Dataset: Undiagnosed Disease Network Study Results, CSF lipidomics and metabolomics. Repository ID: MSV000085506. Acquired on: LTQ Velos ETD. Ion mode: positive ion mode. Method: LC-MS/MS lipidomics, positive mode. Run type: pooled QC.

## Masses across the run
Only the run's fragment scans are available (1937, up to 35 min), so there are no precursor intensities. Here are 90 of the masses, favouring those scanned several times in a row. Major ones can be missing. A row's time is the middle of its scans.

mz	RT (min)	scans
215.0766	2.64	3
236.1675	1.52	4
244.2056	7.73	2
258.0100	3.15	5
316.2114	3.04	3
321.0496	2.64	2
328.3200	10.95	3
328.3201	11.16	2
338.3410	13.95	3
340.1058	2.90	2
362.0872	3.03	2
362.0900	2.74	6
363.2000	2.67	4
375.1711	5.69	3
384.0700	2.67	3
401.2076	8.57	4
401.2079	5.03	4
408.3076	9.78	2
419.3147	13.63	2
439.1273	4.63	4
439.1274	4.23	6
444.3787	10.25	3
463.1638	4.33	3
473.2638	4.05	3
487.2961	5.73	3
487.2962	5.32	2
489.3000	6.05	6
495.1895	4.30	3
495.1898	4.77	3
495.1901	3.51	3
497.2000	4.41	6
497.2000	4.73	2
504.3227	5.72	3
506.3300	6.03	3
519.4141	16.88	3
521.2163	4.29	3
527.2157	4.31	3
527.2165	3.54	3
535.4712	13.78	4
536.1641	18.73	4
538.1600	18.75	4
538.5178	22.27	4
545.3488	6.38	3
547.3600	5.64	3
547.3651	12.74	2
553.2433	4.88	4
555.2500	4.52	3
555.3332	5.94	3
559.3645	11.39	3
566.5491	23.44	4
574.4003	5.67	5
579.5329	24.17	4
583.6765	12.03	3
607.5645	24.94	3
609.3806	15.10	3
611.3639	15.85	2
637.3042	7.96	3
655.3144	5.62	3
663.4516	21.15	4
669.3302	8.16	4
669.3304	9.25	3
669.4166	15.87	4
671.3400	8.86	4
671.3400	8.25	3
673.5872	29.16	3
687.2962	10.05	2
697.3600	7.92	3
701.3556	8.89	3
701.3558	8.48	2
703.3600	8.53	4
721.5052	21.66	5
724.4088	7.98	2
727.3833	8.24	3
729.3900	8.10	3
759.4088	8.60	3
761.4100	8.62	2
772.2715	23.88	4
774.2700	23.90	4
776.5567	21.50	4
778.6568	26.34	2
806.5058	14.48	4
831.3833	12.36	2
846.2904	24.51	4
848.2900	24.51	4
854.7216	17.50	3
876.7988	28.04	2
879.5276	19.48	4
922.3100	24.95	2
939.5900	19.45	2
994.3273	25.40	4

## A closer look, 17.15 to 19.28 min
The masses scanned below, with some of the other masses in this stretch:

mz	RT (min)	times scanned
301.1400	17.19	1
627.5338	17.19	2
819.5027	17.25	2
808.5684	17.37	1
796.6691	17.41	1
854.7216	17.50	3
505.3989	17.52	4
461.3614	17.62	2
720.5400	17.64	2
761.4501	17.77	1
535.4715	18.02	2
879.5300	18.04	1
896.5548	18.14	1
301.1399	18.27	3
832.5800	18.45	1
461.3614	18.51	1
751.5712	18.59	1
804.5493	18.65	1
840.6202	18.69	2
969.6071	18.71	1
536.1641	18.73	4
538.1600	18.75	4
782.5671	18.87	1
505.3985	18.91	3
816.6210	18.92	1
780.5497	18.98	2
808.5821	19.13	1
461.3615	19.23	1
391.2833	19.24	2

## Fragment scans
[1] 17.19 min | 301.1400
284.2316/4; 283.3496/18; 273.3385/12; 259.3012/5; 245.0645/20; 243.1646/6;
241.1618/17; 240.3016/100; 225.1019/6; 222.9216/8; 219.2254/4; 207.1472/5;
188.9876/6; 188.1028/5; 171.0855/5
The ion is C16H22NaO4+. Another ion of the same compound would help confirm this.

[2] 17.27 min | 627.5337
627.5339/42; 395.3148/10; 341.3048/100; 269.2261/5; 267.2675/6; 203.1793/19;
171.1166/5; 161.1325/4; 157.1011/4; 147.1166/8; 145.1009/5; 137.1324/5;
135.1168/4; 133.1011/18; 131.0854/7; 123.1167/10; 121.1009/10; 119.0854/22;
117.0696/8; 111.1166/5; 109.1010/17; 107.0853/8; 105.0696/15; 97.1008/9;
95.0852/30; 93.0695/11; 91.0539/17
Ion formula probably C41H71O4+.
Peak assignments: m/z 91.0539 C7H7+; m/z 93.0695 C7H9+; m/z 95.0852 C7H11+; m/z 97.1008 C7H13+; m/z 105.0696 C8H9+; m/z 107.0853 C8H11+; m/z 109.1010 C8H13+; m/z 111.1166 C8H15+; m/z 117.0696 C9H9+; m/z 119.0854 C9H11+; m/z 121.1009 C9H13+; m/z 123.1167 C9H15+; m/z 131.0854 C10H11+; m/z 133.1011 C10H13+; m/z 135.1168 C10H15+; m/z 137.1324 C10H17+; m/z 145.1009 C11H13+; m/z 147.1166 C11H15+; m/z 157.1011 C12H13+; m/z 161.1325 C12H17+; m/z 171.1166 C13H15+; m/z 203.1793 C15H23+; m/z 267.2675 C18H35O+; m/z 269.2261 C20H29+; m/z 341.3048 C21H41O3+; m/z 395.3148 C24H43O4+; m/z 627.5339 precursor

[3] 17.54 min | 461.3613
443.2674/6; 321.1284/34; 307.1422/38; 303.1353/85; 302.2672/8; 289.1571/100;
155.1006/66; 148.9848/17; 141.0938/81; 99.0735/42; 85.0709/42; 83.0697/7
The ion is C29H49O4+. A better scan would help confirm this. Some main peaks are unassigned, so the spectrum may be mixed.

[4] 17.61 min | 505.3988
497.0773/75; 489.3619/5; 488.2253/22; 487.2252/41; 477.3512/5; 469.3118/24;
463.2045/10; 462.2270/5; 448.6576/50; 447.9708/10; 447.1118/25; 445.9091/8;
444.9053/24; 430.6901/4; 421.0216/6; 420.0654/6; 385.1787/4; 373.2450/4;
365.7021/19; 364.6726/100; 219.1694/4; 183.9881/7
Ion formula probably C30H53N2O4+. A better scan would help confirm this.

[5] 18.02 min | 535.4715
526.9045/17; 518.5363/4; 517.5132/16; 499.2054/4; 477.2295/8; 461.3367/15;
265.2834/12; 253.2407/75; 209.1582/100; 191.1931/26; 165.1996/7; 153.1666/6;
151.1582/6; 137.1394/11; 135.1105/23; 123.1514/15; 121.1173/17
The ion is C34H63O4+. A better scan would help confirm this.

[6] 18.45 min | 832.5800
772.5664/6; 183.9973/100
Ion formula probably C48H83NO8P+. A better scan would help confirm this.

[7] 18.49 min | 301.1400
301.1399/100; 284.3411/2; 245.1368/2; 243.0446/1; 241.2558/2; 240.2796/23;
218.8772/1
The ion is C16H22NaO4+. Another ion of the same compound would help confirm this.

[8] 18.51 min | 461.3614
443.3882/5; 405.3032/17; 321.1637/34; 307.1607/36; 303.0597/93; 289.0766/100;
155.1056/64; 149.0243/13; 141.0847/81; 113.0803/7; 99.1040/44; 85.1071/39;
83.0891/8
Ion formula probably C29H49O4+. A better scan would help confirm this. Some main peaks are unassigned, so the spectrum may be mixed.

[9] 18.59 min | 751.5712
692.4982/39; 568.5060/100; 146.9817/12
[M+Na]+ of SM 36:2;O2, C41H81N2O6P.
Peak assignments: m/z 146.9817 C2H5NaO4P+; m/z 568.5060 C36H67NNaO2+; m/z 692.4982 C38H72NNaO6P+ loss of C3H9N

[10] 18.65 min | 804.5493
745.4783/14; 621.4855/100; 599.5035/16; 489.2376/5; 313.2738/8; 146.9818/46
The ion is C44H80NNaO8P+. Likely class: Glycerophospholipids.
Peak assignments: m/z 146.9818 C2H5NaO4P+; m/z 313.2738 C19H37O3+; m/z 489.2376 C25H39NaO6P+; m/z 599.5035 C39H67O4+; m/z 745.4783 C41H71NaO8P+ loss of C3H9N

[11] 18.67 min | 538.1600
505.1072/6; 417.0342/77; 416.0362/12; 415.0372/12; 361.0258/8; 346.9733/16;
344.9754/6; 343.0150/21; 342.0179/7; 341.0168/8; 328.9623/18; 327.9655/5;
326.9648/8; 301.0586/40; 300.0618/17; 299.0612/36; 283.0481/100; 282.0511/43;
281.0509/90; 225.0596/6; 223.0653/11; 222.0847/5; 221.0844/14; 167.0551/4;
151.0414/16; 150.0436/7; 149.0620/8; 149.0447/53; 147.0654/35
Low-mass fragments fit 149.0447 C5H9O5+, 147.0654 C6H11O4+. Formula: undetermined. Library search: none.

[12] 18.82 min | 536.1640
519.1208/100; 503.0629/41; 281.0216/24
Reads as siloxane background ion. A better scan would help confirm this.

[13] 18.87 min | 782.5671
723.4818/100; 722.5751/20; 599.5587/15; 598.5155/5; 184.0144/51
Ion formula probably C44H81NO8P+. A better scan would help confirm this.

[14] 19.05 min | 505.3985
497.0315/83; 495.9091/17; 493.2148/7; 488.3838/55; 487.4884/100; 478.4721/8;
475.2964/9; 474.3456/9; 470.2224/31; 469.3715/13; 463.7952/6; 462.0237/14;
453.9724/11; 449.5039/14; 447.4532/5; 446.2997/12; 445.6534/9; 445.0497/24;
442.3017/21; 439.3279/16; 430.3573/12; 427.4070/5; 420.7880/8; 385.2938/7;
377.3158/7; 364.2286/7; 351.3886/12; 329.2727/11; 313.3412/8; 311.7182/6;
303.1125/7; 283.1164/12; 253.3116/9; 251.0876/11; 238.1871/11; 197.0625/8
Ion formula probably C30H53N2O4+. A better scan would help confirm this. Some main peaks are unassigned, so the spectrum may be mixed.

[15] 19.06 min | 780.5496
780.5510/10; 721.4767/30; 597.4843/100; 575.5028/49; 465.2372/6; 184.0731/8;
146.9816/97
Likely formula C42H80NO8P ([M+Na]+, ion C42H80NNaO8P+). Likely class: Glycerophospholipids.
Peak assignments: m/z 146.9816 C2H5NaO4P+; m/z 465.2372 C23H39NaO6P+; m/z 575.5028 C37H67O4+; m/z 721.4767 C39H71NaO8P+ loss of C3H9N; m/z 780.5510 precursor

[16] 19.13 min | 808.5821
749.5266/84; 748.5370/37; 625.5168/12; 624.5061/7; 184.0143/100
The ion is C46H83NO8P+. A better scan would help confirm this.

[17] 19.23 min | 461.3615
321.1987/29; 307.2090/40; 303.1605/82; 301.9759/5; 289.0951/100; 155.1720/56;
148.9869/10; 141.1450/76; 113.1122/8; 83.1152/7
The ion is C29H49O4+. A better scan would help confirm this. Some main peaks are unassigned, so the spectrum may be mixed.

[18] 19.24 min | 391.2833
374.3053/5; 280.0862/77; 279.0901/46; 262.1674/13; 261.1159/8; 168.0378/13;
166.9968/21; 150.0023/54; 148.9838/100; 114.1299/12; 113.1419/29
Ion formula probably C24H39O4+. A better scan would help confirm this. Some main peaks are unassigned, so the spectrum may be mixed.

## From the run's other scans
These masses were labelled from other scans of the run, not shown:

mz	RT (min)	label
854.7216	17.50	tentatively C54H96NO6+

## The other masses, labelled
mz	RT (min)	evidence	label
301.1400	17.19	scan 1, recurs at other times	probably C16H22NaO4+ (perhaps background, or a peak's tail)
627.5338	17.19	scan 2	tentatively C41H71O4+
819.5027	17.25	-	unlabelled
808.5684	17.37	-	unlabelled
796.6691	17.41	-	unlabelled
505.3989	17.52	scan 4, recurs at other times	tentatively C30H53N2O4+ (perhaps background, or a peak's tail)
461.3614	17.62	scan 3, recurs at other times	probably C29H49O4+ (the spectrum may be mixed) (perhaps background, or a peak's tail)
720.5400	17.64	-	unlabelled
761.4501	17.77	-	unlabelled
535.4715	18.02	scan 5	probably C34H63O4+
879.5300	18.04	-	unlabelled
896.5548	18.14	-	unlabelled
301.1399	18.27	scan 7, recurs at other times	probably C16H22NaO4+ (perhaps background, or a peak's tail)
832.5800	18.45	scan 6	tentatively C48H83NO8P+
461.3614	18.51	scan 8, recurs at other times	tentatively C29H49O4+ (the spectrum may be mixed) (perhaps background, or a peak's tail)
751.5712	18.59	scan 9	SM 36:2;O2, C41H81N2O6P [M+Na]+
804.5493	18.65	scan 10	C44H80NNaO8P+
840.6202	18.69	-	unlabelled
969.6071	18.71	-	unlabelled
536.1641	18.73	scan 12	probably a siloxane background ion
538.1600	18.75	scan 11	unlabelled
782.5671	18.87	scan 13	tentatively C44H81NO8P+
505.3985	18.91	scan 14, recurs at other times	tentatively C30H53N2O4+ (the spectrum may be mixed) (perhaps background, or a peak's tail)
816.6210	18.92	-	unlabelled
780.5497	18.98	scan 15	probably C42H80NO8P [M+Na]+
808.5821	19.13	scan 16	probably C46H83NO8P+
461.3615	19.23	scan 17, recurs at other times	probably C29H49O4+ (the spectrum may be mixed) (perhaps background, or a peak's tail)
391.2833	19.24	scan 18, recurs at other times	tentatively C24H39O4+ (the spectrum may be mixed) (perhaps background, or a peak's tail)